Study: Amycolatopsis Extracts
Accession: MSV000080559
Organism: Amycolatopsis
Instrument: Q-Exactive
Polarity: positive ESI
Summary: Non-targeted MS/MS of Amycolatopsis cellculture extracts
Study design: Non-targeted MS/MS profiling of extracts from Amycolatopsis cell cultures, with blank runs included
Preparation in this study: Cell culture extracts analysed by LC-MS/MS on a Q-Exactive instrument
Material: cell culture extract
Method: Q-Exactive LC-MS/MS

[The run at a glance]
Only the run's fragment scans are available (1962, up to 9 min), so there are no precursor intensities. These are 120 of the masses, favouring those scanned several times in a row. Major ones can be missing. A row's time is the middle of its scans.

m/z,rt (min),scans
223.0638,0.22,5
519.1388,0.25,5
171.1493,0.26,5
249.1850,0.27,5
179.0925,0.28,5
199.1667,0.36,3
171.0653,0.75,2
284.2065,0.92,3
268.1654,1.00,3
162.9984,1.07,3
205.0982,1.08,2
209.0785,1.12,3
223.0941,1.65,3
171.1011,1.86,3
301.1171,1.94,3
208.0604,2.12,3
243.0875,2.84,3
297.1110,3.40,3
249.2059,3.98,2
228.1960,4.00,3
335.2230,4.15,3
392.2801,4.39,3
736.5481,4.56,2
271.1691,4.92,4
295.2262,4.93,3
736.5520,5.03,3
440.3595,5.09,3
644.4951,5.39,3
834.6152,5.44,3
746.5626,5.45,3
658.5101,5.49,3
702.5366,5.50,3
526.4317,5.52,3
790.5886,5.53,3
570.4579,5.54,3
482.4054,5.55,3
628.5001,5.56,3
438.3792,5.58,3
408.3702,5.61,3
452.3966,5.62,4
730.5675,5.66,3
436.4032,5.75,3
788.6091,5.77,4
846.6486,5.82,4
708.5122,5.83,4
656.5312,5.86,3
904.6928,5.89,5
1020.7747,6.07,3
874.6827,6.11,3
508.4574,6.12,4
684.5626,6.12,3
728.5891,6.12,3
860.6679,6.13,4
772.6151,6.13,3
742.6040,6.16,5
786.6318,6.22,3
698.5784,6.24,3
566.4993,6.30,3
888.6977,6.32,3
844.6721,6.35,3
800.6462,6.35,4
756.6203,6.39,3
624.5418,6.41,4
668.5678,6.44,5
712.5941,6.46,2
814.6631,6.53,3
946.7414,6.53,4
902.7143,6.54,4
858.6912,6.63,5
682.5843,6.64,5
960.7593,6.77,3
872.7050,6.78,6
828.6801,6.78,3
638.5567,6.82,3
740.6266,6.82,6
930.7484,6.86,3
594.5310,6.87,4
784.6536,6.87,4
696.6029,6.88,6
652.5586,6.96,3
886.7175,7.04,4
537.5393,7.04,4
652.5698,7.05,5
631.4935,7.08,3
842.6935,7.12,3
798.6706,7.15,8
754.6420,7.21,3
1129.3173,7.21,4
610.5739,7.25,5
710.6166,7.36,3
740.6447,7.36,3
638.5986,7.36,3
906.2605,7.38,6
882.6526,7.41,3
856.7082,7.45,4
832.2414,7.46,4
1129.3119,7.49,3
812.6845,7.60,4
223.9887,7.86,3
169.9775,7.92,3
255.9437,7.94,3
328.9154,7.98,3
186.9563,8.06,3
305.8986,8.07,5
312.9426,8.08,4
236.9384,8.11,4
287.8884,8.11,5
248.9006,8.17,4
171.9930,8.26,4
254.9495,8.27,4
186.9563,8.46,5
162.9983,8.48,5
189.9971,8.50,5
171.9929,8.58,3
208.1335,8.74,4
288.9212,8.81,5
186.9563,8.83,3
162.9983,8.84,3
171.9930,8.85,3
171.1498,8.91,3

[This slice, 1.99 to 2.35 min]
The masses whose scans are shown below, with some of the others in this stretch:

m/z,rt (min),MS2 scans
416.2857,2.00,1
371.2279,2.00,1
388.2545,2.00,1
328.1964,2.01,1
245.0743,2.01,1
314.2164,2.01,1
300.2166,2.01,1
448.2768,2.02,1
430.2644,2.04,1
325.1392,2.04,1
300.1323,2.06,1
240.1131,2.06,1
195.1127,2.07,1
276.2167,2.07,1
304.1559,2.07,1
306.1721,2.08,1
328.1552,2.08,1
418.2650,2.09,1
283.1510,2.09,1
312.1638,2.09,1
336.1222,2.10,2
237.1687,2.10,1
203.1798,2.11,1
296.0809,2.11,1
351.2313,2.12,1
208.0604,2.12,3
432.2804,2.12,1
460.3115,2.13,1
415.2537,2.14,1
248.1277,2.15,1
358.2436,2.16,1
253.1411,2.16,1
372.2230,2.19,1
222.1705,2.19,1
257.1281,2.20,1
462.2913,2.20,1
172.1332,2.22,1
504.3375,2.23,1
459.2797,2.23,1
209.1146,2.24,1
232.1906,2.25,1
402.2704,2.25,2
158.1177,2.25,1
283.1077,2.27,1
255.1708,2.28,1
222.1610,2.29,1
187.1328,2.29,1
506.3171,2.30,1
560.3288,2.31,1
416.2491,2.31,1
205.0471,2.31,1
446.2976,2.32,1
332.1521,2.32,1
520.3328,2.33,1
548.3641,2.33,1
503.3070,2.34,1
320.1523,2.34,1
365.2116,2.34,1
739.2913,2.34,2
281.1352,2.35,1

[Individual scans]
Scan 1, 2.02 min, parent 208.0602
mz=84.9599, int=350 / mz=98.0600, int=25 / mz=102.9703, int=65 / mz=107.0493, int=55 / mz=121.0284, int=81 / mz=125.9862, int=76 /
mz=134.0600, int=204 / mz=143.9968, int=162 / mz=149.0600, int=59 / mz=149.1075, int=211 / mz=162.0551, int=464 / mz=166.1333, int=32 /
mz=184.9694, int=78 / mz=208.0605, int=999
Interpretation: Reads as calcium adduct ion (CaC4H14N3O4+).

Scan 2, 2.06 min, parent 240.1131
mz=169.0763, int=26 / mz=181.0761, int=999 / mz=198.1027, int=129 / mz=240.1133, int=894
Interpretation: Ion C14H14N3O+, likely [M+H]+ of C14H13N3O; structure open.
Assigned peaks: 181.0761 = C12H9N2+ (C2H5NO lost); 198.1027 = C12H12N3+ (C2H2O lost); 240.1133 = C14H14N3O+ (precursor)
Possible structures for C14H13N3O [M+H]+ (probability): CC(=O)NCc1nccc2c1[nH]c1ccccc12 (in silico): 0.10; N-(4-quinoxalin-6-ylbut-3-ynyl)acetamide, CC(=O)NCCC#Cc1ccc2nccnc2c1: 0.05; N-(4-quinoxalin-2-ylbut-3-ynyl)acetamide, CC(=O)NCCC#Cc1cnc2ccccc2n1: 0.04; other: 0.81

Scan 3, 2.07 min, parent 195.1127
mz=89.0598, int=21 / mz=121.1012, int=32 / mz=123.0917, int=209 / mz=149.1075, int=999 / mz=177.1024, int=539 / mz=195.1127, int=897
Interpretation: The ion is C10H15N2O2+.
Assigned peaks: 123.0917 = C7H11N2+ (C3H4O2 lost); 149.1075 = C9H13N2+ (CH2O2 lost); 177.1024 = C10H13N2O+ (H2O lost); 195.1127 = C10H15N2O2+ (precursor)
Possible structures for C10H14N2O2 [M+H]+ (probability): 3-ethyl-4-(1H-imidazol-5-ylmethyl)oxolan-2-one, CCC1C(=O)OCC1Cc1cnc[nH]1: 0.11; Laccarin, CC(O)=C1C(O)=NC2C1=NCCC2C: 0.07; 3-(4,5,6,7-tetrahydro-1H-benzimidazol-2-yl)propanoic acid, O=C(O)CCc1nc2c([nH]1)CCCC2: 0.04; other: 0.78

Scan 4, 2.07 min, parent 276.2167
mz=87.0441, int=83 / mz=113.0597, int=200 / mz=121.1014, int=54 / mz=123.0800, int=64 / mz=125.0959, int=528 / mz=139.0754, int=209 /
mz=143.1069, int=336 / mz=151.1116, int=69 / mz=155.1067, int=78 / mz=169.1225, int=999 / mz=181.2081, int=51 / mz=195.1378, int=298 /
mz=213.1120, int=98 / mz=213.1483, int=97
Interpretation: Formula candidates: C14H30NO4+ 0.54. Assuming C14H30NO4+: peaks explained: 213.1483 C12H21O3+, 195.1378 C12H19O2+, 151.1116 C10H15O+, 143.1069 C8H15O2+, 139.0754 C8H11O2+, 125.0959 C8H13O+, 123.0800 C8H11O+, 121.1014 C9H13+, 113.0597 C6H9O2+, 87.0441 C4H7O2+.

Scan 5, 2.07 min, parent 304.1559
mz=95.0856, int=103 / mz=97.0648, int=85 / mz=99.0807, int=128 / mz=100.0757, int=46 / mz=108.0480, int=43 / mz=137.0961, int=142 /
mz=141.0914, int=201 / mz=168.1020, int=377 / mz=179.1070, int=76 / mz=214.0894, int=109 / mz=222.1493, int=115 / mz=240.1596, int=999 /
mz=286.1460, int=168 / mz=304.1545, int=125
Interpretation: Ion C14H26NO4S+, likely [M+H]+ of C14H25NO4S; structure open.
Assigned peaks: 95.0856 = C7H11+; 97.0648 = C6H9O+; 99.0807 = C6H11O+; 100.0757 = C5H10NO+; 108.0480 = C3H10NOS+; 137.0961 = C9H13O+; 141.0914 = C8H13O2+; 168.1020 = C9H14NO2+; 179.1070 = C11H15O2+; 214.0894 = C10H16NO2S+ (C4H10O2 lost); 222.1493 = C13H20NO2+; 240.1596 = C13H22NO3+ (CH4OS lost); 286.1460 = C14H24NO3S+ (H2O lost); 304.1545 = C14H26NO4S+ (precursor)

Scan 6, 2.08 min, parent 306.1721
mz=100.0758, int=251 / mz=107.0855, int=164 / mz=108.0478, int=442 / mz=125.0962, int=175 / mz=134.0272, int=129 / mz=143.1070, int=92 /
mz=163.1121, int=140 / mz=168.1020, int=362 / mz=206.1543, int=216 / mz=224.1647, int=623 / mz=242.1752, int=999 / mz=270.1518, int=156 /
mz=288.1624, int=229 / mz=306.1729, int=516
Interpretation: Losses from the precursor: H2O to 288.1624, 2 H2O to 270.1518. Formula candidates: C14H28NO4S+ 0.68. Top candidate: [M+H]+ of C14H27NO4S. Assuming C14H28NO4S+: assigned product ions: 288.1624 C14H26NO3S+, 270.1518 C14H24NO2S+, 242.1752 C13H24NO3+, 224.1647 C13H22NO2+, 206.1543 C13H20NO+, 168.1020 C9H14NO2+, 163.1121 C11H15O+, 143.1070 C8H15O2+, 134.0272 C4H8NO2S+, 125.0962 C8H13O+, 108.0478 C3H10NOS+, 107.0855 C8H11+, 100.0758 C5H10NO+.

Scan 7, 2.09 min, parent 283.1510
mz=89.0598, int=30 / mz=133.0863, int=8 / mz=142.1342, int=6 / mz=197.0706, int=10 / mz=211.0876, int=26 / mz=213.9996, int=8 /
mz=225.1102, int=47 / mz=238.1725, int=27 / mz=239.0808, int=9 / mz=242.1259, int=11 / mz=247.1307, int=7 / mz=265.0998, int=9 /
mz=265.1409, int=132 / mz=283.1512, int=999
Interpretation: Best ion formula, uncertain: C13H24NaO5+.
Assigned peaks: 89.0598 = C4H9O2+; 133.0863 = C6H13O3+; 225.1102 = C10H18NaO4+ (C3H6O lost); 265.1409 = C13H22NaO4+ (H2O lost); 283.1512 = C13H24NaO5+ (precursor)

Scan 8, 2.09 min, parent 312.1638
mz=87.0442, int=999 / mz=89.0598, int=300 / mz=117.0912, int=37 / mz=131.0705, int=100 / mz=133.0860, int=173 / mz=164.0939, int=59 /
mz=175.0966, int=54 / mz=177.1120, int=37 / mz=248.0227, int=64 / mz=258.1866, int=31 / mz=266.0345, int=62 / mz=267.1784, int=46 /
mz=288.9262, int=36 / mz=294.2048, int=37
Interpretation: Small ions: 89.0598 C4H9O2+, 87.0442 C4H7O2+. Often a marker: 89.0598 (polyethylene glycol unit); isomers are possible. Formula candidates: C12H26NO8+ 0.09.

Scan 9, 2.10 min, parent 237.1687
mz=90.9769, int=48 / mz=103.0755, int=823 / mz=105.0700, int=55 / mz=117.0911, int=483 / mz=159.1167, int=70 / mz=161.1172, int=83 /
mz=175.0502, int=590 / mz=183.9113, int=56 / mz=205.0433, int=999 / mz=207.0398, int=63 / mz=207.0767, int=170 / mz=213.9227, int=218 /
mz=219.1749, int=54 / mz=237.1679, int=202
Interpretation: Small ions: 105.0700 C8H9+.

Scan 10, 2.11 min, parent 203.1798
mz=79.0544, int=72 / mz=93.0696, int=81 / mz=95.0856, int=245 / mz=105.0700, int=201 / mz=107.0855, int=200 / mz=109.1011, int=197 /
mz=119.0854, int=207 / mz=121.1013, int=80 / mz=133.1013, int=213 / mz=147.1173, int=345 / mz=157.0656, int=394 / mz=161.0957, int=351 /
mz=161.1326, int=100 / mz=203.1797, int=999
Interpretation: The ion is C15H23+.
Assigned peaks: 79.0544 = C6H7+; 93.0696 = C7H9+; 95.0856 = C7H11+; 105.0700 = C8H9+ (C7H14 lost); 107.0855 = C8H11+ (C7H12 lost); 109.1011 = C8H13+ (C7H10 lost); 119.0854 = C9H11+ (C6H12 lost); 121.1013 = C9H13+ (C6H10 lost); 133.1013 = C10H13+ (C5H10 lost); 147.1173 = C11H15+ (C4H8 lost); 161.1326 = C12H17+ (C3H6 lost); 203.1797 = C15H23+ (precursor)

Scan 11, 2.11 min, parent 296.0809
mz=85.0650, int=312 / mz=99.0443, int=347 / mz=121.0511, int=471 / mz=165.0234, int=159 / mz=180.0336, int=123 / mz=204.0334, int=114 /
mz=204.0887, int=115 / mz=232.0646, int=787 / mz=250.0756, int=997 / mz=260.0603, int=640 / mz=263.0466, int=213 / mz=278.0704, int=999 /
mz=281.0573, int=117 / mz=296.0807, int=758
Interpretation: Losses from the precursor: H2O to 278.0704, 2 H2O to 260.0603, CH2O2 to 250.0756, CH2O2 + H2O to 232.0646.

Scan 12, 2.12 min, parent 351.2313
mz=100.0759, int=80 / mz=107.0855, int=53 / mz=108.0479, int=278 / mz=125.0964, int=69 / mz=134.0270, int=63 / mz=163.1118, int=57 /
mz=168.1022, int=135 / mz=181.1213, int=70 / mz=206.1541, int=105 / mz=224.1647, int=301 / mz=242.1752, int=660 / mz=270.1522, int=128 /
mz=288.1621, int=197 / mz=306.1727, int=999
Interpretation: Losses from the precursor: C2H7N to 306.1727. Small ions: 107.0855 C8H11+.

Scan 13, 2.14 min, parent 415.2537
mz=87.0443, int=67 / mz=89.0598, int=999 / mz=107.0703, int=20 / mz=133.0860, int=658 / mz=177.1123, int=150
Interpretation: [M+H]+ of C18H38O10: Nonaethylene glycol, OCCOCCOCCOCCOCCOCCOCCOCCOCCO. Class: Organooxygen compounds.
Assigned peaks: 87.0443 = C4H7O2+; 89.0598 = C4H9O2+ (*CCOCCO); 133.0860 = C6H13O3+ (*CCOCCOCCO); 177.1123 = C8H17O4+ (*CCOCCOCCOCCO)
Possible structures for C18H38O10 [M+H]+ (probability): Nonaethylene glycol, OCCOCCOCCOCCOCCOCCOCCOCCOCCO: 0.92; other: 0.08

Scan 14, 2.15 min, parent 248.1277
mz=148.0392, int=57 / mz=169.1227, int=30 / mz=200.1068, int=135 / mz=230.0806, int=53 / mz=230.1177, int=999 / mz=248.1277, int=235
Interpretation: Best ion formula, uncertain: C14H18NO3+.
Assigned peaks: 148.0392 = C8H6NO2+; 200.1068 = C13H14NO+ (CH4O2 lost); 230.1177 = C14H16NO2+ (H2O lost); 248.1277 = C14H18NO3+ (precursor)

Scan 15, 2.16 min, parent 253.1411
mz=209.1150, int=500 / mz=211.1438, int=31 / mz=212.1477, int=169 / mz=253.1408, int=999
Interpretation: Best ion formula, uncertain: C12H22NaO4+.
Assigned peaks: 209.1150 = C10H18NaO3+ (C2H4O lost); 253.1408 = C12H22NaO4+ (precursor)

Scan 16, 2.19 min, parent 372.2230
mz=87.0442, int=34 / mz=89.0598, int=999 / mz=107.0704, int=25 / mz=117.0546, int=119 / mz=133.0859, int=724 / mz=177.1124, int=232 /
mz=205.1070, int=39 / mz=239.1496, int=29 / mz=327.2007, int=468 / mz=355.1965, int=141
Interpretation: Ion C15H34NO9+, likely [M+NH4]+ of C15H30O9; structure open.
Assigned peaks: 89.0598 = C4H9O2+; 117.0546 = C5H9O3+; 133.0859 = C6H13O3+; 177.1124 = C8H17O4+; 327.2007 = C14H31O8+ (CH3NO lost); 355.1965 = C15H31O9+ (NH3 lost)
Possible structures for C15H30O9 [M+NH4]+ (probability): O=COCCOCCOCCOCCOCCOCCOCCO (in silico): 0.22; O=C(O)CCOCCOCCOCCOCCOCCOCCO: 0.05; other: 0.73

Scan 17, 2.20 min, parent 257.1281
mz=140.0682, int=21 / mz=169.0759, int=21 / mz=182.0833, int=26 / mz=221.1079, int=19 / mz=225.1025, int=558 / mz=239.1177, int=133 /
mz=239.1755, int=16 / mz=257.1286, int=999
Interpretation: The ion is C15H17N2O2+. Class: Harmala alkaloids.
Assigned peaks: 225.1025 = C14H13N2O+ (CH4O lost); 239.1177 = C15H15N2O+ (H2O lost); 257.1286 = C15H17N2O2+ (precursor)

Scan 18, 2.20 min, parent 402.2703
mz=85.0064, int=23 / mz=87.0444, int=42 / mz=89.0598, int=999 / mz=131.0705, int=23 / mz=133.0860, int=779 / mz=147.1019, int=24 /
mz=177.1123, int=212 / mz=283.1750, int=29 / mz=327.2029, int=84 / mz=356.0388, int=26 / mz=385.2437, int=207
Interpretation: Ion C17H40NO9+, likely [M+NH4]+ of C17H36O9; structure open.
Assigned peaks: 87.0444 = C4H7O2+; 89.0598 = C4H9O2+; 133.0860 = C6H13O3+; 177.1123 = C8H17O4+; 327.2029 = C14H31O8+ (C3H9NO lost); 385.2437 = C17H37O9+ (NH3 lost)
Possible structures for C17H36O9 [M+NH4]+ (probability): COCCOCCOCCOCCOCCOCCOCCOCCO: 0.23; OCCOCCOCCOCCCOCCOCCOCCOCCO (in silico): 0.06; OCCOCCOCCCOCCOCCOCCOCCOCCO (in silico): 0.03; other: 0.68

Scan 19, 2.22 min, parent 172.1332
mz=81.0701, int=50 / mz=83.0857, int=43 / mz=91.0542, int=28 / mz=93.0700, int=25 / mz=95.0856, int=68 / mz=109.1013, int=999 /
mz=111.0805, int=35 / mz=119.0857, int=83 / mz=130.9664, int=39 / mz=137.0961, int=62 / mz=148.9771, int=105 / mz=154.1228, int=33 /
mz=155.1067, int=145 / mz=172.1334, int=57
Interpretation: Ion C9H18NO2+, likely [M+NH4]+ of C9H14O2; structure open.
Assigned peaks: 81.0701 = C6H9+ (C3H9NO2 lost); 83.0857 = C6H11+ (C3H7NO2 lost); 95.0856 = C7H11+ (C2H7NO2 lost); 109.1013 = C8H13+ (CH5NO2 lost); 119.0857 = C9H11+ (2 H2O + NH3 lost); 137.0961 = C9H13O+ (H2O + NH3 lost); 155.1067 = C9H15O2+ (NH3 lost); 172.1334 = C9H18NO2+ (precursor)

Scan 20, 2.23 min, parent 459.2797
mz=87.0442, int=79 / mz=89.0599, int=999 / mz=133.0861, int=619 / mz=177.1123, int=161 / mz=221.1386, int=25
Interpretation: [M+H]+ of C20H42O11: decaethylene glycol, OCCOCCOCCOCCOCCOCCOCCOCCOCCOCCO. Class: Organooxygen compounds.
Assigned peaks: 87.0442 = C4H7O2+; 89.0599 = C4H9O2+ (*CCOCCO); 133.0861 = C6H13O3+ (*CCOCCOCCO); 177.1123 = C8H17O4+ (*CCOCCOCCOCCO)
Possible structures for C20H42O11 [M+H]+ (probability): decaethylene glycol, OCCOCCOCCOCCOCCOCCOCCOCCOCCOCCO: 0.92; other: 0.08

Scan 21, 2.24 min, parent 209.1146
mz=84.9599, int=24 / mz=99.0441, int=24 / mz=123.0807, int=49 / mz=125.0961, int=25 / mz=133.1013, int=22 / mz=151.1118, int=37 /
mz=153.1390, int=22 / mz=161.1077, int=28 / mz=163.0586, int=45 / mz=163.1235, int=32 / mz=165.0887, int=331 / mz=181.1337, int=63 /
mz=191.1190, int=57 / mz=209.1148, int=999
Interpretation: Best ion formula, uncertain: C10H18NaO3+.
Assigned peaks: 99.0441 = C5H7O2+; 123.0807 = C8H11O+; 125.0961 = C8H13O+ (C2H5NaO2 lost); 133.1013 = C10H13+; 151.1118 = C10H15O+; 165.0887 = C8H14NaO2+ (C2H4O lost); 209.1148 = C10H18NaO3+ (precursor)

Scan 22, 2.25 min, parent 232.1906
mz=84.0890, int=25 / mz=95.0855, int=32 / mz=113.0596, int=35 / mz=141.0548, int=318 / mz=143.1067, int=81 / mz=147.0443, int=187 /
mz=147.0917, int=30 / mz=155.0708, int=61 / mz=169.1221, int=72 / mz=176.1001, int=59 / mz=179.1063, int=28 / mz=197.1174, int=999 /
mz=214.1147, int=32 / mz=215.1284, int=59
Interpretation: Best ion formula, uncertain: C12H26NO3+. The call may need more than this one scan. Much of the strong signal is not assigned to this ion.

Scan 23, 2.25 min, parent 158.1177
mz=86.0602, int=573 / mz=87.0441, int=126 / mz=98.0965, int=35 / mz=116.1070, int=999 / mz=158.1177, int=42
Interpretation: Ion C8H16NO2+, likely [M+H]+ of C8H15NO2; structure open.
Assigned peaks: 86.0602 = C4H8NO+ (C4H8O lost); 87.0441 = C4H7O2+ (C4H9N lost); 116.1070 = C6H14NO+ (C2H2O lost); 158.1177 = C8H16NO2+ (precursor)

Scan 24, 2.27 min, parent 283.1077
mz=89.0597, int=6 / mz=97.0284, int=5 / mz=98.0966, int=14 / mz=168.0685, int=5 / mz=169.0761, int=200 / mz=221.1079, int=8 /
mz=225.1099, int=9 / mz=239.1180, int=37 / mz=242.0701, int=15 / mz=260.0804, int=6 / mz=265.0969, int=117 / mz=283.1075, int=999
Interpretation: Ion C16H15N2O3+, likely [M+H]+ of C16H14N2O3; structure open.
Assigned peaks: 169.0761 = C11H9N2+; 221.1079 = C15H13N2+ (CH2O3 lost); 239.1180 = C15H15N2O+ (CO2 lost); 265.0969 = C16H13N2O2+ (H2O lost); 283.1075 = C16H15N2O3+ (precursor)

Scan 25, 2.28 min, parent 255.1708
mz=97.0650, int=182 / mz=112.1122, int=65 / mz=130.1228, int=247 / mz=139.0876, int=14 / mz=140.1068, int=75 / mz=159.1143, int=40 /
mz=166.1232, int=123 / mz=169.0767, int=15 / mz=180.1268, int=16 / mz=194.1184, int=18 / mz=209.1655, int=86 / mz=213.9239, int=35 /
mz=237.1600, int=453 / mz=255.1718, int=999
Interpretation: Ion C13H23N2O3+, likely [M+H]+ of C13H22N2O3; structure open. Class: Carboxylic acids and derivatives.
Assigned peaks: 97.0650 = C6H9O+; 112.1122 = C7H14N+; 130.1228 = C7H16NO+; 140.1068 = C8H14NO+; 166.1232 = C10H16NO+ (C3H7NO2 lost); 209.1655 = C12H21N2O+ (CH2O2 lost); 237.1600 = C13H21N2O2+ (H2O lost); 255.1718 = C13H23N2O3+ (precursor)

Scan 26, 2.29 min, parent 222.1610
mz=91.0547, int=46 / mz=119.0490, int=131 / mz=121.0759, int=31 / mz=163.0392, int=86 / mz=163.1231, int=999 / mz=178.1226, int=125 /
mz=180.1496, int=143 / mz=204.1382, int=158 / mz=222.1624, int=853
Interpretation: Losses from the precursor: C2H2O to 180.1496. Small ions: 163.1231 C10H15N2+. Formula candidates: C12H20N3O+ 0.28.

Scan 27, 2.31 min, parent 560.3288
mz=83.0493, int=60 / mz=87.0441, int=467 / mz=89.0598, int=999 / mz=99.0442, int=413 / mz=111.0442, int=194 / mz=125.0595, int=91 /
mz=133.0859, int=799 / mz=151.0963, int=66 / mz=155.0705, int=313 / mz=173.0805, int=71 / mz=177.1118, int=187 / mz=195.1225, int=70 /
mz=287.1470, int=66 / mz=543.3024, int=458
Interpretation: Ion C24H50NO13+, likely [M+NH4]+ of C24H46O13; structure open.
Assigned peaks: 83.0493 = C5H7O+; 87.0441 = C4H7O2+; 89.0598 = C4H9O2+; 99.0442 = C5H7O2+; 111.0442 = C6H7O2+; 125.0595 = C7H9O2+; 133.0859 = C6H13O3+; 151.0963 = C6H15O4+; 155.0705 = C8H11O3+; 173.0805 = C8H13O4+; 177.1118 = C8H17O4+; 195.1225 = C8H19O5+; 543.3024 = C24H47O13+ (NH3 lost)

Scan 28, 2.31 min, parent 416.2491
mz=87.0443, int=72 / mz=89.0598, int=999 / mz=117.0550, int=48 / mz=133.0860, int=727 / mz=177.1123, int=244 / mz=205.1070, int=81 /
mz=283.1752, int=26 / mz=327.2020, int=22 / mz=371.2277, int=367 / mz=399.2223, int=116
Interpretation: Ion C17H38NO10+, likely [M+NH4]+ of C17H34O10; structure open.
Assigned peaks: 87.0443 = C4H7O2+; 89.0598 = C4H9O2+; 117.0550 = C5H9O3+; 133.0860 = C6H13O3+; 177.1123 = C8H17O4+; 205.1070 = C9H17O5+; 371.2277 = C16H35O9+ (CH3NO lost); 399.2223 = C17H35O10+ (NH3 lost)
Possible structures for C17H34O10 [M+NH4]+ (probability): O=COCCOCCOCCOCCOCCOCCOCCOCCO (in silico): 0.20; other: 0.80

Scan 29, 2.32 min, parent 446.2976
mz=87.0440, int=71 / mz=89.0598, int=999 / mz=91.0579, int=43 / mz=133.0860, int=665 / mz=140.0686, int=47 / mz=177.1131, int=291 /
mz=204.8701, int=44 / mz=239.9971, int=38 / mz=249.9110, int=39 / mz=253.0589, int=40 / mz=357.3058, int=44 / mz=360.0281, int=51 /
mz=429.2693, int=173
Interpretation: Ion C19H44NO10+, likely [M+NH4]+ of C19H40O10; structure open. Class: Organooxygen compounds.
Assigned peaks: 87.0440 = C4H7O2+; 89.0598 = C4H9O2+; 133.0860 = C6H13O3+; 177.1131 = C8H17O4+; 429.2693 = C19H41O10+ (NH3 lost)
Possible structures for C19H40O10 [M+NH4]+ (probability): CC(O)COCCOCCOCCOCCOCCOCCOCCOCCO: 0.27; CC(CO)OCCOCCOCCOCCOCCOCCOCCOCCO (in silico): 0.09; nonaethylene glycol monomethyl ether, COCCOCCOCCOCCOCCOCCOCCOCCOCCO: 0.07; OCCCOCCOCCOCCOCCOCCOCCOCCOCCO (in silico): 0.04; other: 0.53

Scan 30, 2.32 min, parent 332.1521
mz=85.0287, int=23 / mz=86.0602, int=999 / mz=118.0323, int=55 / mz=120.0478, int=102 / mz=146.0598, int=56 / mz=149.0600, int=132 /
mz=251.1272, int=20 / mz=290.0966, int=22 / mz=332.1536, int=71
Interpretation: Small ions: 86.0602 C4H8NO+. Formula candidates: C15H26NO5S+ 0.32.

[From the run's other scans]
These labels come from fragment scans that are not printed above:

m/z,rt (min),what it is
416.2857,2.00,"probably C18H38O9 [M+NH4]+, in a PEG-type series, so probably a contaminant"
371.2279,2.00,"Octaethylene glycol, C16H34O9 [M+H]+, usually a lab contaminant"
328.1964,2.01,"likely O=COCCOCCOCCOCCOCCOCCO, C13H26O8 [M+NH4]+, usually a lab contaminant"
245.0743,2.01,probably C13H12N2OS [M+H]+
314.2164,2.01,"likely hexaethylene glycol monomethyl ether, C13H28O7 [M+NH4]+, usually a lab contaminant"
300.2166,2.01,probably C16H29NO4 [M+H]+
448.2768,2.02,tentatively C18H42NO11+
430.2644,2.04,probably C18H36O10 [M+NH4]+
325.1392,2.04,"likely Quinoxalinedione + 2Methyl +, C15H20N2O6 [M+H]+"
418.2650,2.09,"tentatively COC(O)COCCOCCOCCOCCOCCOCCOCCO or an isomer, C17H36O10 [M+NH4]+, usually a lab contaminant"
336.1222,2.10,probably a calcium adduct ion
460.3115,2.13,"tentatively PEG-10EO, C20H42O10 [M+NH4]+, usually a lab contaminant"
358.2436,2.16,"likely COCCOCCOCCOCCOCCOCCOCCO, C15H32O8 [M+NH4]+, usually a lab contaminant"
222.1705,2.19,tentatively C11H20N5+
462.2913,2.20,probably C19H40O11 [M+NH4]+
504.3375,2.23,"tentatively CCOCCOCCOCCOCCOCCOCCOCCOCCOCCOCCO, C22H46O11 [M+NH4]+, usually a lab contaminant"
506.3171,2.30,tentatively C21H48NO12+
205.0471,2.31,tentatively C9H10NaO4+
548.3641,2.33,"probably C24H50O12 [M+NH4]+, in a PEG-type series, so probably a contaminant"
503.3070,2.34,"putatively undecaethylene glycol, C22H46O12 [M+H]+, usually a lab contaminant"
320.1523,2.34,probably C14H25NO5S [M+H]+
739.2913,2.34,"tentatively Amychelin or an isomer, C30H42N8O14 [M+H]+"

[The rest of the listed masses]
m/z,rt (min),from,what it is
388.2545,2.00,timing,"probably [M+NH4]+ of the molecule that gives 371.2279 (Octaethylene glycol), usually a lab contaminant"
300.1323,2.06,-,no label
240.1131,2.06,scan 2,probably C14H13N3O [M+H]+
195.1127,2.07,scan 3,C10H15N2O2+
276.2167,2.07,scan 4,no label
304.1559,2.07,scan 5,probably C14H25NO4S [M+H]+
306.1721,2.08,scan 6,no label
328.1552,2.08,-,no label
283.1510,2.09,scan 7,tentatively C13H24NaO5+
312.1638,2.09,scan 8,no label
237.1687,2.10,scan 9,no label
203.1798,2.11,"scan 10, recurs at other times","C15H23+ (perhaps background, or a peak's tail)"
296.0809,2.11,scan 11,no label
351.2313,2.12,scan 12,no label
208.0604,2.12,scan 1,probably a calcium adduct ion
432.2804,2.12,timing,"probably [M+NH4]+ of the molecule that gives 415.2537 (Nonaethylene glycol), usually a lab contaminant"
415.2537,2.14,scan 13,"Nonaethylene glycol, C18H38O10 [M+H]+, usually a lab contaminant"
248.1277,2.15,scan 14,tentatively C14H18NO3+
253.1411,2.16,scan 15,tentatively C12H22NaO4+
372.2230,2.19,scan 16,"probably C15H30O9 [M+NH4]+, in a PEG-type series, so probably a contaminant"
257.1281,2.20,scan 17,C15H17N2O2+
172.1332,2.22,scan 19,probably C9H14O2 [M+NH4]+
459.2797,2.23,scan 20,"decaethylene glycol, C20H42O11 [M+H]+, usually a lab contaminant"
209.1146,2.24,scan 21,tentatively C10H18NaO3+
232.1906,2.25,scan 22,tentatively C12H26NO3+ (the spectrum may be mixed)
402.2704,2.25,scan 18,"probably C17H36O9 [M+NH4]+, in a PEG-type series, so probably a contaminant"
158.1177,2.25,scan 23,probably C8H15NO2 [M+H]+
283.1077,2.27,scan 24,probably C16H14N2O3 [M+H]+
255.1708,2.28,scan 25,probably C13H22N2O3 [M+H]+
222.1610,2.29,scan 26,no label
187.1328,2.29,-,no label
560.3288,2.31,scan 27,"probably C24H46O13 [M+NH4]+, in a PEG-type series, so probably a contaminant"
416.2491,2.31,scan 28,"probably C17H34O10 [M+NH4]+, in a PEG-type series, so probably a contaminant"
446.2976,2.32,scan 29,"probably C19H40O10 [M+NH4]+, in a PEG-type series, so probably a contaminant"
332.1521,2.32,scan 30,no label
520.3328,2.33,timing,"probably [M+NH4]+ of the molecule that gives 503.3070 (putatively undecaethylene glycol), usually a lab contaminant"
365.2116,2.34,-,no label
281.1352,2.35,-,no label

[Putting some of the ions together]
- At 2.00 min, 2 masses probably come from one molecule, Octaethylene glycol (C16H34O9), usually a lab contaminant: 371.2279 [M+H]+ and 388.2545 [M+NH4]+.
- At 2.14 min, 2 masses probably come from one molecule, Nonaethylene glycol (C18H38O10), usually a lab contaminant: 415.2537 [M+H]+ and 432.2804 [M+NH4]+.
- At 2.34 min, 2 masses probably come from one molecule, putatively undecaethylene glycol (C22H46O12), usually a lab contaminant: 503.3070 [M+H]+ and 520.3328 [M+NH4]+.